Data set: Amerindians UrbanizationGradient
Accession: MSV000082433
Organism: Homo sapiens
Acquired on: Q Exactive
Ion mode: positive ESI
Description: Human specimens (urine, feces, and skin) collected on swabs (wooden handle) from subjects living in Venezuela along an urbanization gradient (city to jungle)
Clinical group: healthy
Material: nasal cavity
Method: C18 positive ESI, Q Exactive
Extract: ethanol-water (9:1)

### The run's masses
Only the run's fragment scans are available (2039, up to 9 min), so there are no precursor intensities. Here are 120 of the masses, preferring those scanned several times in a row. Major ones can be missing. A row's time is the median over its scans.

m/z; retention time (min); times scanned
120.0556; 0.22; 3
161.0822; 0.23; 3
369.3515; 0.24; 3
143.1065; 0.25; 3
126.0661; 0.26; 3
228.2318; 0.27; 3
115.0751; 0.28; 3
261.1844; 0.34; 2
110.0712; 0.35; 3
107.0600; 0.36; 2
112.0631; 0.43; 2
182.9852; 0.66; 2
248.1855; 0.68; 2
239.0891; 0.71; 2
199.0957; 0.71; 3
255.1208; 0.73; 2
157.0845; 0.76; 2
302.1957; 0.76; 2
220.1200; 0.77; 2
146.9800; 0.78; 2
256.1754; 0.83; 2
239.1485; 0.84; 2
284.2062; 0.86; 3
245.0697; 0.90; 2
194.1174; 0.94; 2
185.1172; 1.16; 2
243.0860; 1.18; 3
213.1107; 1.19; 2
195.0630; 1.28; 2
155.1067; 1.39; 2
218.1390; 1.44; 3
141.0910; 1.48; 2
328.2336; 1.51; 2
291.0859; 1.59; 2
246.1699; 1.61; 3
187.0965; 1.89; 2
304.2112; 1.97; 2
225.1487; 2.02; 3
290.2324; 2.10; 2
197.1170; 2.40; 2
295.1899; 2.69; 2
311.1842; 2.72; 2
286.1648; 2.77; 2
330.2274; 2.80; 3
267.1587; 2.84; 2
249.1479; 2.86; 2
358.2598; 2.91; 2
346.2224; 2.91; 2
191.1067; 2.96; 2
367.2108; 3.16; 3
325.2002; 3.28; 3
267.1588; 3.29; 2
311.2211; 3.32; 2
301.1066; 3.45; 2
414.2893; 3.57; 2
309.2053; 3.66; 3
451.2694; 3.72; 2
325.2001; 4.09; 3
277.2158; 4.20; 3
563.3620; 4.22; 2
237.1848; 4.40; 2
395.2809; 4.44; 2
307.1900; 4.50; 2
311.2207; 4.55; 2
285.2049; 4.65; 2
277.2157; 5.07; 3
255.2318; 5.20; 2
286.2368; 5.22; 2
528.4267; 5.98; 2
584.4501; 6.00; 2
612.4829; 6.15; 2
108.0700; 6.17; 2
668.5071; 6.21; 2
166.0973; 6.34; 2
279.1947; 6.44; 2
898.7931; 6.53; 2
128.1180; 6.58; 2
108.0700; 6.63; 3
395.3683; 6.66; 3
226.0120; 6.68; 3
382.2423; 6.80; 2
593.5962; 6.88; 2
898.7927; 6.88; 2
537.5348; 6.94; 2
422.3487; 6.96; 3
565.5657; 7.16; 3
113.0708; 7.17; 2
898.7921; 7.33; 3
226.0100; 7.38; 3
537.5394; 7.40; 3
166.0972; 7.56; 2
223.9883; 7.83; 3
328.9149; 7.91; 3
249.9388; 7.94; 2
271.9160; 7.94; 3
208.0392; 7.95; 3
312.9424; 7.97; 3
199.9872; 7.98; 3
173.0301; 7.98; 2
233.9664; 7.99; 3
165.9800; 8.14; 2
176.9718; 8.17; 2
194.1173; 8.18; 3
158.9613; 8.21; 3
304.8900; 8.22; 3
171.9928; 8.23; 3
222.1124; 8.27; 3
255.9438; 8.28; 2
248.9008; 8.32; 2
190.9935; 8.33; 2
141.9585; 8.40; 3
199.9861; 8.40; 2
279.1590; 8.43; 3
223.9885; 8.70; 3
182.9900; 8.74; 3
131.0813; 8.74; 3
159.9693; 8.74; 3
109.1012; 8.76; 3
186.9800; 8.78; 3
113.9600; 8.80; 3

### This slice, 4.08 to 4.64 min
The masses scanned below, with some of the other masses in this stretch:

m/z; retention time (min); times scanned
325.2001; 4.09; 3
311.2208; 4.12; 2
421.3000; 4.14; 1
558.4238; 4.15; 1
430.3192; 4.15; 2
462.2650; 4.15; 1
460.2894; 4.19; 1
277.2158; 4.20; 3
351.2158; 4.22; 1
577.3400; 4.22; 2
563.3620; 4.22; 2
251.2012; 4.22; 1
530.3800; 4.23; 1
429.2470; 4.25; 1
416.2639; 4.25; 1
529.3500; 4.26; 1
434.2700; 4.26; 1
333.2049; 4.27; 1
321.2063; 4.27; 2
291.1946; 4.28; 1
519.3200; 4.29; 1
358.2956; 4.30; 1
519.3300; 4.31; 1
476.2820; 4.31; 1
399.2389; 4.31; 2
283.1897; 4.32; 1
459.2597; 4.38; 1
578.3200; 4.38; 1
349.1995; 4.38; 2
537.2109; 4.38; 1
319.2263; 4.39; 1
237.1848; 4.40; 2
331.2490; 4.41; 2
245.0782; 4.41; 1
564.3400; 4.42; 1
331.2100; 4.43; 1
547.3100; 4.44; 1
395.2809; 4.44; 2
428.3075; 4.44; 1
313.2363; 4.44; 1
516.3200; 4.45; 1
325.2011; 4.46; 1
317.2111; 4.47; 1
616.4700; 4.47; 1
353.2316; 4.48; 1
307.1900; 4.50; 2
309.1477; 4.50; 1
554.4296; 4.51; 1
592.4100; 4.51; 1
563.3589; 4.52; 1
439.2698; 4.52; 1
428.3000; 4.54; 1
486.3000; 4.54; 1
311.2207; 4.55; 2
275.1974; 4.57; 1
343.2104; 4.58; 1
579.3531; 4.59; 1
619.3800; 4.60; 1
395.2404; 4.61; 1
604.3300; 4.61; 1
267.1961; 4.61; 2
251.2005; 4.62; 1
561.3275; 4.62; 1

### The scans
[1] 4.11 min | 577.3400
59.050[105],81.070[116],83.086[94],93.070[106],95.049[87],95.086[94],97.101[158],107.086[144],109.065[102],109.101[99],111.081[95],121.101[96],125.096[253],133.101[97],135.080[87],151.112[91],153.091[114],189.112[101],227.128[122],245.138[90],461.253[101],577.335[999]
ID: Formula candidates: C29H53O9S+ 0.19. Fragments with one fitting formula: 111.081 C7H11O+, 109.101 C8H13+, 109.065 C7H9O+, 107.086 C8H11+, 97.101 C7H13+, 95.086 C7H11+, 95.049 C6H7O+, 93.070 C7H9+, 83.086 C6H11+, 81.070 C6H9+, 59.050 C3H7O+.

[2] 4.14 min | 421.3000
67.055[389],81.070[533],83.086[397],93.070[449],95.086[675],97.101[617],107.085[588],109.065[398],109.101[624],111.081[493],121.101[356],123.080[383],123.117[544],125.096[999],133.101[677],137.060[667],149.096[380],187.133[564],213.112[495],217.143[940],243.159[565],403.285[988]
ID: Fragments with one fitting formula: 123.117 C9H15+, 111.081 C7H11O+, 109.101 C8H13+, 109.065 C7H9O+, 107.085 C8H11+, 97.101 C7H13+, 95.086 C7H11+, 93.070 C7H9+, 83.086 C6H11+, 81.070 C6H9+, 67.055 C5H7+.

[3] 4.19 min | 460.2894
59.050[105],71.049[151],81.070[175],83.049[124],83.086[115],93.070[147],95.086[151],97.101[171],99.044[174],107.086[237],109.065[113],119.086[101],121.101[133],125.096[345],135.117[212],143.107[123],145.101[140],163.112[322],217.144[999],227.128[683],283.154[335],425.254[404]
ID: Ion C23H42NO8+, likely [M+NH4]+ of C23H38O8; structure open.
Peak formulas, by exact mass: 425.254 = C23H37O7+ loss of H2O + NH3; 283.154 = C15H23O5+ loss of C8H19NO3; 227.128 = C12H19O4+; 217.144 = C11H21O4+; 163.112 = C11H15O+; 145.101 = C11H13+; 143.107 = C8H15O2+; 135.117 = C10H15+; 119.086 = C9H11+; 109.065 = C7H9O+; 107.086 = C8H11+; 99.044 = C5H7O2+; 97.101 = C7H13+; 95.086 = C7H11+; 93.070 = C7H9+; 83.086 = C6H11+; 83.049 = C5H7O+; 81.070 = C6H9+; 71.049 = C4H7O+; 59.050 = C3H7O+

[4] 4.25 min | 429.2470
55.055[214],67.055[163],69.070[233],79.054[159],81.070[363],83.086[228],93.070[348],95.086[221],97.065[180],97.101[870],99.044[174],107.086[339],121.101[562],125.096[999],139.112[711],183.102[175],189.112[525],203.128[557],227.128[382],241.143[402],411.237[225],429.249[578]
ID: The ion is C22H37O8+.
Peak formulas, by exact mass: 429.249 = precursor; 411.237 = C22H35O7+ loss of H2O; 241.143 = C13H21O4+ loss of C9H16O4; 227.128 = C12H19O4+; 203.128 = C10H19O4+; 189.112 = C9H17O4+; 183.102 = C10H15O3+; 139.112 = C9H15O+; 107.086 = C8H11+; 99.044 = C5H7O2+; 97.101 = C7H13+; 97.065 = C6H9O+; 95.086 = C7H11+; 93.070 = C7H9+; 83.086 = C6H11+; 81.070 = C6H9+; 79.054 = C6H7+; 69.070 = C5H9+; 67.055 = C5H7+; 55.055 = C4H7+

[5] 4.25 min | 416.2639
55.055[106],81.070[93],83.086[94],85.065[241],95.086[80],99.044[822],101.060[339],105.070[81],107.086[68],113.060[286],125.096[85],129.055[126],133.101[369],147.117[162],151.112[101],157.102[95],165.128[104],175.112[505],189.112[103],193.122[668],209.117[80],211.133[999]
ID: Ion C21H38NO7+, likely [M+NH4]+ of C21H34O7; structure open.
Peak formulas, by exact mass: 211.133 = C12H19O3+; 209.117 = C12H17O3+; 193.122 = C12H17O2+; 189.112 = C9H17O4+; 175.112 = C12H15O+; 165.128 = C11H17O+; 157.102 = C12H13+; 151.112 = C10H15O+; 147.117 = C11H15+; 129.055 = C6H9O3+; 113.060 = C6H9O2+; 107.086 = C8H11+; 105.070 = C8H9+; 101.060 = C5H9O2+; 99.044 = C5H7O2+; 95.086 = C7H11+; 85.065 = C5H9O+; 83.086 = C6H11+; 81.070 = C6H9+; 55.055 = C4H7+

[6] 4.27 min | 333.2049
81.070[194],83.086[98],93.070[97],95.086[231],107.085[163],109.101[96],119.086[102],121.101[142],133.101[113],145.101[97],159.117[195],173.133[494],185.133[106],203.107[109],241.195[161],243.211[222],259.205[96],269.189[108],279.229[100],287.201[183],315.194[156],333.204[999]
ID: The ion is C20H29O4+.
Peak formulas, by exact mass: 333.204 = precursor; 315.194 = C20H27O3+ loss of H2O; 287.201 = C19H27O2+ loss of CH2O2; 269.189 = C19H25O+ loss of CH2O2 + H2O; 259.205 = C18H27O+ loss of C2H2O3; 243.211 = C18H27+ loss of C2H2O4; 241.195 = C18H25+ loss of C2H4O4; 203.107 = C13H15O2+ loss of C7H14O2; 185.133 = C14H17+ loss of C6H12O4; 173.133 = C13H17+ loss of C7H12O4; 159.117 = C12H15+ loss of C8H14O4; 145.101 = C11H13+ loss of C9H16O4; 119.086 = C9H11+; 109.101 = C8H13+; 107.085 = C8H11+; 95.086 = C7H11+; 93.070 = C7H9+; 83.086 = C6H11+; 81.070 = C6H9+

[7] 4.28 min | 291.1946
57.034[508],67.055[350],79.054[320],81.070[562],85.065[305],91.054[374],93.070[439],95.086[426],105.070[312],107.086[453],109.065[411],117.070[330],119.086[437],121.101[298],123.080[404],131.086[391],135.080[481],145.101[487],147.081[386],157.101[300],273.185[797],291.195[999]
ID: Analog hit: FA 18:3;O2 | [M+H-H2O]+ | delta -2.0157 | -H2. Ion formula C18H27O3+. Treat the relationship as a lead only.
Peak formulas, by exact mass: 291.195 = precursor; 273.185 = C18H25O2+ loss of H2O; 157.101 = C12H13+ loss of C6H14O3; 147.081 = C10H11O+ loss of C8H16O2; 145.101 = C11H13+ loss of C7H14O3; 131.086 = C10H11+ loss of C8H16O3; 119.086 = C9H11+ loss of C9H16O3; 117.070 = C9H9+ loss of C9H18O3; 109.065 = C7H9O+ loss of C11H18O2; 107.086 = C8H11+ loss of C10H16O3; 105.070 = C8H9+ loss of C10H18O3; 95.086 = C7H11+ loss of C11H16O3; 93.070 = C7H9+ loss of C11H18O3; 91.054 = C7H7+; 85.065 = C5H9O+; 81.070 = C6H9+; 79.054 = C6H7+; 67.055 = C5H7+; 57.034 = C3H5O+

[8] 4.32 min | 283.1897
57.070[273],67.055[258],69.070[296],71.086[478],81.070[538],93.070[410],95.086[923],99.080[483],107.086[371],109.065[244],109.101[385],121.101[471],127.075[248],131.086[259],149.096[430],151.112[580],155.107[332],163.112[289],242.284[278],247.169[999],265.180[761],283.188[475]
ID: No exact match. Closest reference: FA 18:2;O3 ([M+H-H2O]+ 311.2217), shifted by -28.0313 (-C2H4). Ion formula C16H27O4+. The scaffold is a hypothesis.
Peak formulas, by exact mass: 283.188 = precursor; 265.180 = C16H25O3+ loss of H2O; 247.169 = C16H23O2+ loss of 2 H2O; 163.112 = C11H15O+ loss of C5H12O3; 151.112 = C10H15O+ loss of C6H12O3; 149.096 = C10H13O+ loss of C6H14O3; 131.086 = C10H11+; 109.101 = C8H13+ loss of C8H14O4; 109.065 = C7H9O+ loss of C9H18O3; 107.086 = C8H11+ loss of C8H16O4; 95.086 = C7H11+ loss of C9H16O4; 93.070 = C7H9+ loss of C9H18O4; 81.070 = C6H9+; 69.070 = C5H9+; 67.055 = C5H7+

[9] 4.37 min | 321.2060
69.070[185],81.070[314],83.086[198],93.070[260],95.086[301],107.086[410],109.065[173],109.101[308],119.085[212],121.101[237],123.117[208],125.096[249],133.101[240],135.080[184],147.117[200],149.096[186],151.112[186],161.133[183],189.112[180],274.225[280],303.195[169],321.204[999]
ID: Best ion formula, uncertain: C19H29O4+.
Peak formulas, by exact mass: 321.204 = precursor; 303.195 = C19H27O3+ loss of H2O; 189.112 = C9H17O4+ loss of C10H12; 161.133 = C12H17+ loss of C7H12O4; 151.112 = C10H15O+ loss of C9H14O3; 149.096 = C10H13O+ loss of C9H16O3; 147.117 = C11H15+ loss of C8H14O4; 123.117 = C9H15+ loss of C10H14O4; 119.085 = C9H11+; 109.101 = C8H13+; 109.065 = C7H9O+; 107.086 = C8H11+; 95.086 = C7H11+; 93.070 = C7H9+; 83.086 = C6H11+; 81.070 = C6H9+; 69.070 = C5H9+

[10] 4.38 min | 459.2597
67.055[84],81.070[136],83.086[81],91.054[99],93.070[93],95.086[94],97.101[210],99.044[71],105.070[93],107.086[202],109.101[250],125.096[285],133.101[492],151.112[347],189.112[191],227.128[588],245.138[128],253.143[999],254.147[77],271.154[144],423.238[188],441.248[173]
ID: The ion is C23H39O9+.
Peak formulas, by exact mass: 441.248 = C23H37O8+ loss of H2O; 423.238 = C23H35O7+ loss of 2 H2O; 271.154 = C14H23O5+ loss of C9H16O4; 253.143 = C14H21O4+; 245.138 = C12H21O5+; 227.128 = C12H19O4+; 189.112 = C9H17O4+; 151.112 = C10H15O+; 109.101 = C8H13+; 107.086 = C8H11+; 105.070 = C8H9+; 99.044 = C5H7O2+; 97.101 = C7H13+; 95.086 = C7H11+; 93.070 = C7H9+; 91.054 = C7H7+; 83.086 = C6H11+; 81.070 = C6H9+; 67.055 = C5H7+

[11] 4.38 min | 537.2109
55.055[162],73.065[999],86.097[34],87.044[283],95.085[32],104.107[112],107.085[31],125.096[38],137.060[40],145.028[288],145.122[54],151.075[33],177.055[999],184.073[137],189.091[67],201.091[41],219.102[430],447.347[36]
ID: Ion C30H33O9+, likely [M+H]+ of C30H32O9; structure open.
Candidates for C30H32O9 [M+H]+, with the chance of each: 9-O-Feruloyllariciresinol, COc1cc(C=CC(=O)OCC2C(Cc3ccc(O)c(OC)c3)COC2c2ccc(O)c(OC)c2)ccc1O (0.38); COc1cc(C=CC(=O)OCC2C(CO)Cc3cc(OC)c(O)cc3C2c2ccc(O)c(OC)c2)ccc1O (0.13); none of these (0.49)
Peak formulas, by exact mass: 219.102 = C13H15O3+; 201.091 = C13H13O2+; 189.091 = C12H13O2+; 177.055 = C10H9O3+; 145.122 = C8H17O2+; 145.028 = C9H5O2+; 87.044 = C4H7O2+; 73.065 = C4H9O+; 55.055 = C4H7+

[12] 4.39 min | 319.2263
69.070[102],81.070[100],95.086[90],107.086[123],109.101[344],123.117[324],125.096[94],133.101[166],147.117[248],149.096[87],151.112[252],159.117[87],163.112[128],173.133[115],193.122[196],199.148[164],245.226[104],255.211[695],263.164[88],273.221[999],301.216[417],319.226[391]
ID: The ion is C20H31O3+. Class: Prenol lipids.
Peak formulas, by exact mass: 319.226 = precursor; 301.216 = C20H29O2+ loss of H2O; 273.221 = C19H29O+ loss of CH2O2; 263.164 = C16H23O3+ loss of C4H8; 255.211 = C19H27+ loss of CH2O2 + H2O; 245.226 = C18H29+ loss of C2H2O3; 199.148 = C15H19+ loss of C5H12O3; 193.122 = C12H17O2+ loss of C8H14O; 173.133 = C13H17+ loss of C7H14O3; 163.112 = C11H15O+ loss of C9H16O2; 159.117 = C12H15+ loss of C8H16O3; 151.112 = C10H15O+ loss of C10H16O2; 149.096 = C10H13O+ loss of C10H18O2; 147.117 = C11H15+ loss of C9H16O3; 123.117 = C9H15+ loss of C11H16O3; 109.101 = C8H13+; 107.086 = C8H11+; 95.086 = C7H11+; 81.070 = C6H9+; 69.070 = C5H9+

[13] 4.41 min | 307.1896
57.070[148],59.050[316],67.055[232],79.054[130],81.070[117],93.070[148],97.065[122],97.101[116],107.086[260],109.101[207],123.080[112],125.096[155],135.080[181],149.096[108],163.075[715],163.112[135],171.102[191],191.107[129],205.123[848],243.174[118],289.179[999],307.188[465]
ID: The ion is C18H27O4+.
Peak formulas, by exact mass: 307.188 = precursor; 289.179 = C18H25O3+ loss of H2O; 243.174 = C17H23O+ loss of CH2O2 + H2O; 205.123 = C13H17O2+ loss of C5H10O2; 191.107 = C12H15O2+ loss of C6H12O2; 171.102 = C9H15O3+ loss of C9H12O; 163.112 = C11H15O+ loss of C7H12O3; 163.075 = C10H11O2+ loss of C8H16O2; 149.096 = C10H13O+ loss of C8H14O3; 109.101 = C8H13+ loss of C10H14O4; 107.086 = C8H11+; 97.101 = C7H13+; 97.065 = C6H9O+; 93.070 = C7H9+; 81.070 = C6H9+; 79.054 = C6H7+; 67.055 = C5H7+; 59.050 = C3H7O+; 57.070 = C4H9+

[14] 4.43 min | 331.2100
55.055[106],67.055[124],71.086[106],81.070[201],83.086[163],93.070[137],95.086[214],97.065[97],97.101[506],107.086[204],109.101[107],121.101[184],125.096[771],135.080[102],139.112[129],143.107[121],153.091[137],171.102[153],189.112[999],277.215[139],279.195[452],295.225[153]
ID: Ion C17H31O6+, likely [M+H]+ of C17H30O6; structure open.
Candidates for C17H30O6 [M+H]+, with the chance of each: O=C(O)CCCCCCCOC(=O)CCCCCCCC(=O)O (in silico) (0.10); none of these (0.90)
Peak formulas, by exact mass: 189.112 = C9H17O4+ loss of C8H14O2; 171.102 = C9H15O3+ loss of C8H16O3; 153.091 = C9H13O2+ loss of C8H18O4; 143.107 = C8H15O2+ loss of C9H16O4; 139.112 = C9H15O+ loss of C8H16O5; 109.101 = C8H13+; 107.086 = C8H11+; 97.101 = C7H13+; 97.065 = C6H9O+; 95.086 = C7H11+; 93.070 = C7H9+; 83.086 = C6H11+; 81.070 = C6H9+; 71.086 = C5H11+; 67.055 = C5H7+; 55.055 = C4H7+

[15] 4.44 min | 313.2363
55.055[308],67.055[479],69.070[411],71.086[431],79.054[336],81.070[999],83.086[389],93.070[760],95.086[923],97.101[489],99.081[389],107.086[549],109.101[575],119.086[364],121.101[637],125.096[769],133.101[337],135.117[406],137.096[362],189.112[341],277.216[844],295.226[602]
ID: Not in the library, but it fragments like FA 18:3;O offset by +18.0106 = +H2O. That gives C18H33O4+. The scaffold is a hypothesis.
Peak formulas, by exact mass: 295.226 = C18H31O3+ loss of H2O; 277.216 = C18H29O2+ loss of 2 H2O; 137.096 = C9H13O+ loss of C9H20O3; 135.117 = C10H15+ loss of C8H18O4; 119.086 = C9H11+; 109.101 = C8H13+; 107.086 = C8H11+; 99.081 = C6H11O+; 97.101 = C7H13+; 95.086 = C7H11+; 93.070 = C7H9+; 83.086 = C6H11+; 81.070 = C6H9+; 79.054 = C6H7+; 71.086 = C5H11+; 69.070 = C5H9+; 67.055 = C5H7+; 55.055 = C4H7+

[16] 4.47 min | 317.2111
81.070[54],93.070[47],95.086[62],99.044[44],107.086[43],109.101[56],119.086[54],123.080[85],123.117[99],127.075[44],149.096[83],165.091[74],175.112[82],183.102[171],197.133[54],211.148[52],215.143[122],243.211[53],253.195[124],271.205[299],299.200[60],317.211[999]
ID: The ion is C20H29O3+. Class: Prenol lipids.
Peak formulas, by exact mass: 317.211 = precursor; 299.200 = C20H27O2+ loss of H2O; 271.205 = C19H27O+ loss of CH2O2; 253.195 = C19H25+ loss of CH2O2 + H2O; 243.211 = C18H27+ loss of C2H2O3; 215.143 = C15H19O+ loss of C5H10O2; 211.148 = C16H19+ loss of C4H10O3; 197.133 = C15H17+ loss of C5H12O3; 183.102 = C10H15O3+ loss of C10H14; 175.112 = C12H15O+ loss of C8H14O2; 165.091 = C10H13O2+ loss of C10H16O; 149.096 = C10H13O+ loss of C10H16O2; 127.075 = C7H11O2+ loss of C13H18O; 123.117 = C9H15+ loss of C11H14O3; 119.086 = C9H11+ loss of C11H18O3; 109.101 = C8H13+; 107.086 = C8H11+; 99.044 = C5H7O2+; 95.086 = C7H11+; 93.070 = C7H9+; 81.070 = C6H9+

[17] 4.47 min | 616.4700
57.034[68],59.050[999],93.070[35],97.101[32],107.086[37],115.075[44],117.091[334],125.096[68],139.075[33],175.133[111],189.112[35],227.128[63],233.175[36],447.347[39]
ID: Formula candidates: C34H67NO6P+ 0.72. The first would be C34H66NO6P as [M+H]+. Under C34H67NO6P+: assigned product ions: 175.133 C9H19O3+, 117.091 C6H13O2+, 115.075 C6H11O2+, 59.050 C3H7O+, 57.034 C3H5O+.

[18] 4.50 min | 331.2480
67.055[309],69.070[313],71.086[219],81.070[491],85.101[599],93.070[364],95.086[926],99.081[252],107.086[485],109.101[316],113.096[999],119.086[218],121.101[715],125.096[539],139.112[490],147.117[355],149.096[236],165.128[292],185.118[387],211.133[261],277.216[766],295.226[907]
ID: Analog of FA 18:1;O2; mass difference +15.9949, +O. That gives C18H34O5 ([M+H]+). Treat the relationship as a lead only.
Peak formulas, by exact mass: 295.226 = C18H31O3+ loss of 2 H2O; 277.216 = C18H29O2+ loss of 3 H2O; 165.128 = C11H17O+; 149.096 = C10H13O+; 147.117 = C11H15+; 139.112 = C9H15O+ loss of C9H20O4; 119.086 = C9H11+; 113.096 = C7H13O+; 109.101 = C8H13+; 107.086 = C8H11+; 99.081 = C6H11O+; 95.086 = C7H11+; 93.070 = C7H9+; 85.101 = C6H13+; 81.070 = C6H9+; 71.086 = C5H11+; 69.070 = C5H9+; 67.055 = C5H7+

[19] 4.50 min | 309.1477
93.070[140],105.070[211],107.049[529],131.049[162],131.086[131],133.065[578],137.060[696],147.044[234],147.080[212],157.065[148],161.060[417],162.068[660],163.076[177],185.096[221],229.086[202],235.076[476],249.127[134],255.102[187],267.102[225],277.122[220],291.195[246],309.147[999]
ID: The ion is C20H21O3+.
Peak formulas, by exact mass: 309.147 = precursor; 277.122 = C19H17O2+ loss of CH4O; 267.102 = C17H15O3+ loss of C3H6; 255.102 = C16H15O3+ loss of C4H6; 249.127 = C18H17O+ loss of C2H4O2; 235.076 = C16H11O2+ loss of C4H10O; 229.086 = C14H13O3+ loss of C6H8; 185.096 = C13H13O+ loss of C7H8O2; 163.076 = C10H11O2+ loss of C10H10O; 162.068 = C10H10O2+•; 161.060 = C10H9O2+ loss of C10H12O; 157.065 = C11H9O+ loss of C9H12O2; 147.080 = C10H11O+ loss of C10H10O2; 147.044 = C9H7O2+ loss of C11H14O; 137.060 = C8H9O2+ loss of C12H12O; 133.065 = C9H9O+ loss of C11H12O2; 131.086 = C10H11+ loss of C10H10O3; 131.049 = C9H7O+ loss of C11H14O2; 107.049 = C7H7O+; 105.070 = C8H9+; 93.070 = C7H9+

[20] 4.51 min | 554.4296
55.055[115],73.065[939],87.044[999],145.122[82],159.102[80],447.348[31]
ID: Fragments with one fitting formula: 159.102 C8H15O3+, 87.044 C4H7O2+, 73.065 C4H9O+, 55.055 C4H7+.

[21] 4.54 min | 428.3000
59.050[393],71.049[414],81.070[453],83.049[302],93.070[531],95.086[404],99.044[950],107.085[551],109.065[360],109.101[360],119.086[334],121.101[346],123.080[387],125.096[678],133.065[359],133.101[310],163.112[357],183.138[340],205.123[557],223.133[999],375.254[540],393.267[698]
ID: Ion C23H42NO6+, likely [M+NH4]+ of C23H38O6; structure open.
Peak formulas, by exact mass: 375.254 = C23H35O4+ loss of 2 H2O + NH3; 223.133 = C13H19O3+; 205.123 = C13H17O2+; 183.138 = C11H19O2+; 163.112 = C11H15O+; 133.065 = C9H9O+; 119.086 = C9H11+; 109.101 = C8H13+; 109.065 = C7H9O+; 107.085 = C8H11+; 99.044 = C5H7O2+; 95.086 = C7H11+; 93.070 = C7H9+; 83.049 = C5H7O+; 81.070 = C6H9+; 71.049 = C4H7O+; 59.050 = C3H7O+

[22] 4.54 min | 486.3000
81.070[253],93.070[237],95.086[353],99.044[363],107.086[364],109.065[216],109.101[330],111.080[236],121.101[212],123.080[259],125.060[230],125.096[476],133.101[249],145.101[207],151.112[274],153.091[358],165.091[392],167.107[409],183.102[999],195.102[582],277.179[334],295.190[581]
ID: Formula candidates: C24H44N3O5S+ 0.30. Fragments with one fitting formula: 151.112 C10H15O+, 145.101 C11H13+, 125.060 C7H9O2+, 109.101 C8H13+, 107.086 C8H11+, 99.044 C5H7O2+, 95.086 C7H11+, 93.070 C7H9+, 81.070 C6H9+.

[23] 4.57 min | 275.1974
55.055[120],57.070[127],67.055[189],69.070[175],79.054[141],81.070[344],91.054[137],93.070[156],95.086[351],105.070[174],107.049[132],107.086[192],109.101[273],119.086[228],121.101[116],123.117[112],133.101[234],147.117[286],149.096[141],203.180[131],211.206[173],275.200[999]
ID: Formula candidates: C13H27N2O4+ 0.22. Fragments with one fitting formula: 123.117 C9H15+, 109.101 C8H13+, 107.086 C8H11+, 95.086 C7H11+, 93.070 C7H9+, 81.070 C6H9+, 79.054 C6H7+, 69.070 C5H9+, 67.055 C5H7+, 57.070 C4H9+, 55.055 C4H7+.

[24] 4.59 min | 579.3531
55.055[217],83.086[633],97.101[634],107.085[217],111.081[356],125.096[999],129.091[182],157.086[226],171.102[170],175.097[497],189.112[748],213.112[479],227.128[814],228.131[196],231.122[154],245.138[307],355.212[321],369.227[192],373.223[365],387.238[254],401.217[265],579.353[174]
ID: Best ion formula, uncertain: C28H52NO11+. What was isolated is the M+1 isotope of that ion.

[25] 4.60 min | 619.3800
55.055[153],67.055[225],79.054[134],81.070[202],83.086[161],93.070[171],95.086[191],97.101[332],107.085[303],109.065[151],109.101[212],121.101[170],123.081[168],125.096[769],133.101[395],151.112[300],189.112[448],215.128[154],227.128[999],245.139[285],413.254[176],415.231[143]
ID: Formula candidates: C30H55N2O11+ 0.17. Fragments with one fitting formula: 151.112 C10H15O+, 109.101 C8H13+, 109.065 C7H9O+, 107.085 C8H11+, 97.101 C7H13+, 95.086 C7H11+, 93.070 C7H9+, 83.086 C6H11+, 81.070 C6H9+, 79.054 C6H7+, 67.055 C5H7+, 55.055 C4H7+.

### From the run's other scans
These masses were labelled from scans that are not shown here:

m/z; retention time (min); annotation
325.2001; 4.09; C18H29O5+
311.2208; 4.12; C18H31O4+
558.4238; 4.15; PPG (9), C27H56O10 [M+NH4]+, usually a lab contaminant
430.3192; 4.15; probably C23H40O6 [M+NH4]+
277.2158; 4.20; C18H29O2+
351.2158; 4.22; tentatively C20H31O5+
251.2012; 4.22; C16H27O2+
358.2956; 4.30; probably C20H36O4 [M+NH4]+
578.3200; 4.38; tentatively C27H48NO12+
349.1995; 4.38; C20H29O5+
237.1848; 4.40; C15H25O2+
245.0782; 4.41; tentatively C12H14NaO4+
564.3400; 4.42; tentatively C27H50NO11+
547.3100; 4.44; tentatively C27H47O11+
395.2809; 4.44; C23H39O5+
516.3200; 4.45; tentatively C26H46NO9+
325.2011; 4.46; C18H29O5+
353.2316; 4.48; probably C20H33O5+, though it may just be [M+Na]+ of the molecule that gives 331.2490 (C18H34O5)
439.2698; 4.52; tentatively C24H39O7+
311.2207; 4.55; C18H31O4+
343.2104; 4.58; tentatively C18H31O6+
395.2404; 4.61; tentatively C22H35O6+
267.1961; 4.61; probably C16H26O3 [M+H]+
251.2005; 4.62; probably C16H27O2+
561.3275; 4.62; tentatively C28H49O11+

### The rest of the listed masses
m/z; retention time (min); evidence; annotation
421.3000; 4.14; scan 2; not assigned
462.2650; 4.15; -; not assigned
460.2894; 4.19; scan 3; probably C23H38O8 [M+NH4]+
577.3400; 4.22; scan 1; not assigned
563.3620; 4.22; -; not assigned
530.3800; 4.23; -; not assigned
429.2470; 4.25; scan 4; C22H37O8+
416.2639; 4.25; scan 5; probably C21H34O7 [M+NH4]+
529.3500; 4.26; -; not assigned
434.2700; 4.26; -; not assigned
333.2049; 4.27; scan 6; C20H29O4+
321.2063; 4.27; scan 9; tentatively C19H29O4+
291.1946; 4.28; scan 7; C18H27O3+
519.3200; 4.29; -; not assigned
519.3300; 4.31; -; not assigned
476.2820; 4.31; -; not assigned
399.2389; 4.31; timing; probably [M+H]+ of the molecule that gives 416.2639 (C21H34O7)
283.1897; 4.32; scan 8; C16H27O4+
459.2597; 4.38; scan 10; C23H39O9+
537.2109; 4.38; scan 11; probably C30H32O9 [M+H]+
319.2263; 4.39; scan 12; C20H31O3+
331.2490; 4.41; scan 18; probably C18H34O5 [M+H]+
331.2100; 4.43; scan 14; probably C17H30O6 [M+H]+
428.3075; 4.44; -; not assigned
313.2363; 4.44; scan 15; C18H33O4+
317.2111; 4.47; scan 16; C20H29O3+
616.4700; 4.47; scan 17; not assigned
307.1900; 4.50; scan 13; C18H27O4+
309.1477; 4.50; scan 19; C20H21O3+
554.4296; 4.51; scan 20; not assigned
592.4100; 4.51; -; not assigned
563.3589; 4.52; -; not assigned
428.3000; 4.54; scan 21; probably C23H38O6 [M+NH4]+
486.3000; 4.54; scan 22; not assigned
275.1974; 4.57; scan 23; not assigned
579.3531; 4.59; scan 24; perhaps an isotope peak of C28H52NO11+
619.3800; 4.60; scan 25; not assigned
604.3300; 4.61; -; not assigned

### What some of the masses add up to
- At 4.25 min, 2 masses probably come from one molecule, C21H34O7: 416.2639 [M+NH4]+ and 399.2389 [M+H]+.